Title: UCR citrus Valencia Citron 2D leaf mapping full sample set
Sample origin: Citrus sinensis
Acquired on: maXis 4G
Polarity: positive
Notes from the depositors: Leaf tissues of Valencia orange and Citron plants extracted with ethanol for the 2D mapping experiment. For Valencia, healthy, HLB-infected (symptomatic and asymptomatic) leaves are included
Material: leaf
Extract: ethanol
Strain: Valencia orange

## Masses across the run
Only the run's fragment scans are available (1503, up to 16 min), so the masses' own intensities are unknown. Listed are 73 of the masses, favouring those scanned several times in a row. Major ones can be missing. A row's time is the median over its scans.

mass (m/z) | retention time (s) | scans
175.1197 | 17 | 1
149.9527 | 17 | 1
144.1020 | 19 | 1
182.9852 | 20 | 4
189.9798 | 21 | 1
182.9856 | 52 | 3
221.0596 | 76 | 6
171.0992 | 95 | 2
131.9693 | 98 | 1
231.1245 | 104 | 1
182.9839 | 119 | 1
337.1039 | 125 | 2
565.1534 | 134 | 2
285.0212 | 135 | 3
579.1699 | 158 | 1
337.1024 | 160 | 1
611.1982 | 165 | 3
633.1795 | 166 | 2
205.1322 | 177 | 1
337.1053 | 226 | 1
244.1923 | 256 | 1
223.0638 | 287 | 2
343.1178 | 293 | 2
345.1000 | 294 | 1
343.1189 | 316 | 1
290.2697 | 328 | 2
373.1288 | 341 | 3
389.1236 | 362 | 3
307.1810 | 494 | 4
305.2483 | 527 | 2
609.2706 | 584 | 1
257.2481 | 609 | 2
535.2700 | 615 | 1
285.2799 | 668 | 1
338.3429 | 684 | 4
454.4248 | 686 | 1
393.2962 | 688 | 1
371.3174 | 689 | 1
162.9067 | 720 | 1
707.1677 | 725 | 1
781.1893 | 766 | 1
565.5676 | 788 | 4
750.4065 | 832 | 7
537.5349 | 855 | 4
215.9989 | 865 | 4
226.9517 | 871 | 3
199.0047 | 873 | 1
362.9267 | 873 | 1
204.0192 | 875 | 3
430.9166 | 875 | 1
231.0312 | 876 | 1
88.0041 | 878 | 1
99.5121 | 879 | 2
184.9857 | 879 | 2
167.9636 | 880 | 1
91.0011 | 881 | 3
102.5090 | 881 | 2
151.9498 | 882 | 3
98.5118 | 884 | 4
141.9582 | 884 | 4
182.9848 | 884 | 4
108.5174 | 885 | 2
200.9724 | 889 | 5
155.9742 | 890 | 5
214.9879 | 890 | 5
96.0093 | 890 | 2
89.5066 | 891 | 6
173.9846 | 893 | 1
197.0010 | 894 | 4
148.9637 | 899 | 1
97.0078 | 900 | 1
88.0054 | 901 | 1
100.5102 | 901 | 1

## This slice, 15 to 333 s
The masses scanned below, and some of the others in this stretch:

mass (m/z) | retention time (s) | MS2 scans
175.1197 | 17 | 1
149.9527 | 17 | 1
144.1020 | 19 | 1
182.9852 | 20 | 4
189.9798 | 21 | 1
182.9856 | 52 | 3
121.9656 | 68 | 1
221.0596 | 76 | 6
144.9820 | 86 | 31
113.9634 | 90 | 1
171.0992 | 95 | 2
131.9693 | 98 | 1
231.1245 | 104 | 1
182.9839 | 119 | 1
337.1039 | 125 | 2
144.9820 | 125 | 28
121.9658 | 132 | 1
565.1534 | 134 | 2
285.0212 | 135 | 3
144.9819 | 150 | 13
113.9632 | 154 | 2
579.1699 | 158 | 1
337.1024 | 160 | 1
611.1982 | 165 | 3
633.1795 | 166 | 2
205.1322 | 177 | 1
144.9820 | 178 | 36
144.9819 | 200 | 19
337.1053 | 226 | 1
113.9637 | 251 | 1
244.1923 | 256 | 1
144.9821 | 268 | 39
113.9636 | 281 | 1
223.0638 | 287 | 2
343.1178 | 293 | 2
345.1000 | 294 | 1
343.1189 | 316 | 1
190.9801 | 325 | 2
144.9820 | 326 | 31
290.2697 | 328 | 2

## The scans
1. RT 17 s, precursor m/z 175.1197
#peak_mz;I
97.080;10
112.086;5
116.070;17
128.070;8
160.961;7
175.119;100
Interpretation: Tentatively Arginine, NC(N)=NCCCC(N)C(=O)O or a related isomer (C6H14N4O2, [M+H]+).

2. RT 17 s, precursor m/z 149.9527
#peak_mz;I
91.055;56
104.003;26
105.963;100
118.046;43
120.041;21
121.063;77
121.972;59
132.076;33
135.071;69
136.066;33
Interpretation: Losses from the precursor: CO2 to 105.963.

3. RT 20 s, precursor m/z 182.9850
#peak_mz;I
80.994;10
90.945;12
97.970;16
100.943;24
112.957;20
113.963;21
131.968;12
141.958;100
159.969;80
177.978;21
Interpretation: Likely inorganic or metal-containing ion.

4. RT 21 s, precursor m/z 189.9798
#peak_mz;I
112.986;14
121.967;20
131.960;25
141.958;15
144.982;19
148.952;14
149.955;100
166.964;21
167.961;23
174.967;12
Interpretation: Likely inorganic or metal-containing ion. This scan alone may not settle the call.

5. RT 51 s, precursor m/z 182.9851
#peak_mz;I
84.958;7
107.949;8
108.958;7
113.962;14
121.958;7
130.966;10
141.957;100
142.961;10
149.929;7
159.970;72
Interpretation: Likely inorganic or metal-containing ion. This scan alone may not settle the call.

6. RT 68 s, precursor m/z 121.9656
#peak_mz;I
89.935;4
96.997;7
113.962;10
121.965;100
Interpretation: Likely inorganic or metal-containing ion. This scan alone may not settle the call.

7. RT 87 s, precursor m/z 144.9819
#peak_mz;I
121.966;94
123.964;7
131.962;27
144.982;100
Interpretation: Likely inorganic or metal-containing ion.

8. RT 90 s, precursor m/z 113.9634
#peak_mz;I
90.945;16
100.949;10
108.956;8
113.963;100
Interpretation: Likely inorganic or metal-containing ion. This scan alone may not settle the call.

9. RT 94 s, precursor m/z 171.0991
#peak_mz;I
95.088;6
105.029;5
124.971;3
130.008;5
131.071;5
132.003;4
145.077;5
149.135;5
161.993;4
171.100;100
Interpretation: The ion is C7H16NaO3+. This ion alone may not settle the call.

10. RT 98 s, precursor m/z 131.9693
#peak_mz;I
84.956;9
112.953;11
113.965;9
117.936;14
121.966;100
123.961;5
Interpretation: Likely inorganic or metal-containing ion.

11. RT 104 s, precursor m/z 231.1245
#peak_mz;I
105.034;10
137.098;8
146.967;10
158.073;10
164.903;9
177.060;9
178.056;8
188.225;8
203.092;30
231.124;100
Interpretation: Tentative composition C12H15N4O+. This scan alone may not settle the call.

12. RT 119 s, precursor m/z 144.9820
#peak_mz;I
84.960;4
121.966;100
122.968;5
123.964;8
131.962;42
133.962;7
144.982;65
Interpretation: Likely inorganic or metal-containing ion.

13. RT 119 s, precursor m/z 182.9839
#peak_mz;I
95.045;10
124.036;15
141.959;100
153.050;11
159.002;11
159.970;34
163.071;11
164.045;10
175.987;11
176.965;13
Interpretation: Likely inorganic or metal-containing ion. This scan alone may not settle the call.

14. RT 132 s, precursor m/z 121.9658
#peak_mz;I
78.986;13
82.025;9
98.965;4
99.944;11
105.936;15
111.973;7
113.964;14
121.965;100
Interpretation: Likely inorganic or metal-containing ion. This scan alone may not settle the call.

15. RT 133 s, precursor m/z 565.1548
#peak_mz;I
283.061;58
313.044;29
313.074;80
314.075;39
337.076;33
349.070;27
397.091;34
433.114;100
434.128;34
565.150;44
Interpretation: Likely Isovitexin 2''-O-arabinoside, O=c1cc(-c2ccc(O)cc2)oc2cc(O)c(C3OC(CO)C(O)C(O)C3OC3OCC(O)C(O)C3O)c(O)c12 or a close isomer (C26H28O14, [M+H]+).
Peak assignments:
- 565.150 = C26H29O14+ (precursor)
- 433.114 = C21H21O10+
- 397.091 = C21H17O8+
- 337.076 = C12H17O11+
- 313.074 = C10H17O11+
- 283.061 = C16H11O5+
Chance of each structure for C26H28O14 [M+H]+:
- Isovitexin 2''-O-arabinoside, O=c1cc(-c2ccc(O)cc2)oc2cc(O)c(C3OC(CO)C(O)C(O)C3OC3OCC(O)C(O)C3O)c(O)c12, p=0.06
- O=c1cc(-c2ccc(O)cc2)oc2c(C3OC(CO)C(O)C(O)C3OC3OC(CO)C(O)C3O)c(O)cc(O)c12, p=0.04
- none of these, p=0.90

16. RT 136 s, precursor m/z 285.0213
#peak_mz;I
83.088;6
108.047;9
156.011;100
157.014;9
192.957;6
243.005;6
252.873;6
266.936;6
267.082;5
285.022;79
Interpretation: [M+H]+ of C10H9ClN4O2S; best candidate, uncertain: Sulfachloropyridazine, Nc1ccc(S(=O)(=O)Nc2ccc(Cl)nn2)cc1. Likely class: Benzene and substituted derivatives.
Peak assignments:
- 285.022 = C10H10ClN4O2S+ (precursor)
- 156.011 = C6H6NO2S+
Chance of each structure for C10H9ClN4O2S [M+H]+:
- Sulfachloropyridazine, Nc1ccc(S(=O)(=O)Nc2ccc(Cl)nn2)cc1, p=0.56
- Sulfaclozine, Nc1ccc(S(=O)(=O)Nc2cncc(Cl)n2)cc1, p=0.34
- none of these, p=0.10

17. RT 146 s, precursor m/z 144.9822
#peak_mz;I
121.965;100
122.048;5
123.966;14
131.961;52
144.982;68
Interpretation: Likely inorganic or metal-containing ion.

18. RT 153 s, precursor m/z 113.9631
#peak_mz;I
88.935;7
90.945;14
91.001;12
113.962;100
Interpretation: Likely inorganic or metal-containing ion. This scan alone may not settle the call.

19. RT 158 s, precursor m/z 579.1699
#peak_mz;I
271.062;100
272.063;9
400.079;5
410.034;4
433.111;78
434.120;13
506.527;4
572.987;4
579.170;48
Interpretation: Tentatively Isorhoifolin, CC1OC(OCC2OC(Oc3cc(O)c4c(=O)cc(-c5ccc(O)cc5)oc4c3)C(O)C(O)C2O)C(O)C(O)C1O or a related isomer (C27H30O14, [M+H]+).
Peak assignments:
- 579.170 = C27H31O14+ (precursor)
- 433.111 = C21H21O10+
- 271.062 = C15H11O5+

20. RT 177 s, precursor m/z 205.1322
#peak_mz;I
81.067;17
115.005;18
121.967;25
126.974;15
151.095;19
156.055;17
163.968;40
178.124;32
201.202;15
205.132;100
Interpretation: The ion is C10H18N2NaO+. This scan alone may not settle the call. Much of the strong signal is not assigned to this ion.

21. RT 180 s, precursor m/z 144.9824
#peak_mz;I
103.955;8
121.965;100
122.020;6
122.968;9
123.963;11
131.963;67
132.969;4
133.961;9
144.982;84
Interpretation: Tentative composition C5H2N2NaS+. This scan alone may not settle the call. Much of the strong signal is not assigned to this ion.

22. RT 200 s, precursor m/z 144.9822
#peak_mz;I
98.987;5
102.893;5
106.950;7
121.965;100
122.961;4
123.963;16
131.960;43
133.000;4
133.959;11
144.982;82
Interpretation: Likely inorganic or metal-containing ion.

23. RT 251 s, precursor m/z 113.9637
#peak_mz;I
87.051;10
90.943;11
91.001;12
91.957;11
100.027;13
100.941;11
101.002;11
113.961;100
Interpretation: Likely inorganic or metal-containing ion. This scan alone may not settle the call.

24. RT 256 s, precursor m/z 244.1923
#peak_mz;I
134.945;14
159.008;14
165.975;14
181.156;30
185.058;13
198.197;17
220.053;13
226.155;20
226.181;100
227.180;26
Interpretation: Ion C13H26NO3+, likely [M+H]+ of C13H25NO3; structure open. Much of the strong signal is not assigned to this ion.

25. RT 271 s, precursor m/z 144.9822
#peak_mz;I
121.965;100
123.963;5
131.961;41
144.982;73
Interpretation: Likely inorganic or metal-containing ion.

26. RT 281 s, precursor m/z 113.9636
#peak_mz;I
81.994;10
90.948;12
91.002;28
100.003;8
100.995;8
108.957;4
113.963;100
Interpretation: Likely inorganic or metal-containing ion. This scan alone may not settle the call.

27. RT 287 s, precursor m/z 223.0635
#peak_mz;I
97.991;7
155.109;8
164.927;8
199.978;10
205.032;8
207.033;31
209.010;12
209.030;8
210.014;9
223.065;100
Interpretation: Unknown.

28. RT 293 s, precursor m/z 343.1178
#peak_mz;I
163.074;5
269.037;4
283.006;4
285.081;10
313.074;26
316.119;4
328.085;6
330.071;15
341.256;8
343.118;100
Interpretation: Ion C19H19O6+, likely [M+H]+ of C19H18O6; structure open.

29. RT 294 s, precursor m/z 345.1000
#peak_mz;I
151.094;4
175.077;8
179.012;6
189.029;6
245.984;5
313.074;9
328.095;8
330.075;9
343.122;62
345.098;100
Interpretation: The ion is C18H17O7+. This scan alone may not settle the call.

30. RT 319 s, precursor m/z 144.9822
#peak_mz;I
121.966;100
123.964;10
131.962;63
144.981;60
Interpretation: Likely inorganic or metal-containing ion.

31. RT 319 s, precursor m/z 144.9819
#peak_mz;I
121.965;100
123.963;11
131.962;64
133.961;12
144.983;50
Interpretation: Likely inorganic or metal-containing ion.

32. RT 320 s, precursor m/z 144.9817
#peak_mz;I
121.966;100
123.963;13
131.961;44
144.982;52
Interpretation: Likely inorganic or metal-containing ion.

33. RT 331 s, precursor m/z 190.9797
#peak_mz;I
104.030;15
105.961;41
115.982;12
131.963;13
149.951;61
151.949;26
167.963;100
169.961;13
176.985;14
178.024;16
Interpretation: Likely inorganic or metal-containing ion. This scan alone may not settle the call.

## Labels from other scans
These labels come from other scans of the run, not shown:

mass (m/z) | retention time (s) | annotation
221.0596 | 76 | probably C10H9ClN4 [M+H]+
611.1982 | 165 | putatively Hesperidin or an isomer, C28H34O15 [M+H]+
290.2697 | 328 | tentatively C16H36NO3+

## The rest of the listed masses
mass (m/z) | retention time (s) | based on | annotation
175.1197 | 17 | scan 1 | tentatively Arginine or an isomer, C6H14N4O2 [M+H]+
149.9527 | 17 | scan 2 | not assigned
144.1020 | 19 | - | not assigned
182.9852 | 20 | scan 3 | probably an inorganic or metal-containing ion
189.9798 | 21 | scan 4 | probably an inorganic or metal-containing ion
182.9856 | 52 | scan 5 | probably an inorganic or metal-containing ion
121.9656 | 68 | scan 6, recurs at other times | probably an inorganic or metal-containing ion (perhaps background, or a peak's tail)
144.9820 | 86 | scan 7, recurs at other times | probably an inorganic or metal-containing ion (perhaps background, or a peak's tail)
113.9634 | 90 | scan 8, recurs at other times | probably an inorganic or metal-containing ion (perhaps background, or a peak's tail)
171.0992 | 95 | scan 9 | probably C7H16NaO3+
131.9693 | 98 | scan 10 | probably an inorganic or metal-containing ion
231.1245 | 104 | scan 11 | tentatively C12H15N4O+
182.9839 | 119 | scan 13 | probably an inorganic or metal-containing ion
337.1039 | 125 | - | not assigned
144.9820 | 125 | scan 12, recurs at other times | probably an inorganic or metal-containing ion (perhaps background, or a peak's tail)
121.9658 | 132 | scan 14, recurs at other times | probably an inorganic or metal-containing ion (perhaps background, or a peak's tail)
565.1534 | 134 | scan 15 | likely Isovitexin 2''-O-arabinoside or an isomer, C26H28O14 [M+H]+
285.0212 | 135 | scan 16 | tentatively Sulfachloropyridazine, C10H9ClN4O2S [M+H]+, often an added standard
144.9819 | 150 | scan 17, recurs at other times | probably an inorganic or metal-containing ion (perhaps background, or a peak's tail)
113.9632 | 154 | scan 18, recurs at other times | probably an inorganic or metal-containing ion (perhaps background, or a peak's tail)
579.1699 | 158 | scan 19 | tentatively Isorhoifolin or an isomer, C27H30O14 [M+H]+
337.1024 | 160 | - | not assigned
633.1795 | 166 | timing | probably [M+Na]+ of the molecule that gives 611.1982 (putatively Hesperidin or an isomer)
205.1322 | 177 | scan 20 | probably C10H18N2NaO+ (the spectrum may be mixed)
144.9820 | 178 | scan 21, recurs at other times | tentatively C5H2N2NaS+ (the spectrum may be mixed) (perhaps background, or a peak's tail)
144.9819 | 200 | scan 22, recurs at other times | probably an inorganic or metal-containing ion (perhaps background, or a peak's tail)
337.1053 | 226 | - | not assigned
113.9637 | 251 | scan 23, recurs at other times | probably an inorganic or metal-containing ion (perhaps background, or a peak's tail)
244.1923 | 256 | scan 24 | probably C13H25NO3 [M+H]+ (the spectrum may be mixed)
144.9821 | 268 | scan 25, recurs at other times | probably an inorganic or metal-containing ion (perhaps background, or a peak's tail)
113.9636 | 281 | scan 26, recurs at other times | probably an inorganic or metal-containing ion (perhaps background, or a peak's tail)
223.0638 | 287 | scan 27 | not assigned
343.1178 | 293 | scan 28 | probably C19H18O6 [M+H]+
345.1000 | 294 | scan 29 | probably C18H17O7+
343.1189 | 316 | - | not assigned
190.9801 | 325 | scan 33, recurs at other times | probably an inorganic or metal-containing ion (perhaps background, or a peak's tail)
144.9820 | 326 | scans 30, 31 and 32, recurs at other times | probably an inorganic or metal-containing ion (perhaps background, or a peak's tail)

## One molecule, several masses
- At 165 s, 2 masses probably come from one molecule, putatively Hesperidin or an isomer (C28H34O15): 611.1982 [M+H]+ and 633.1795 [M+Na]+.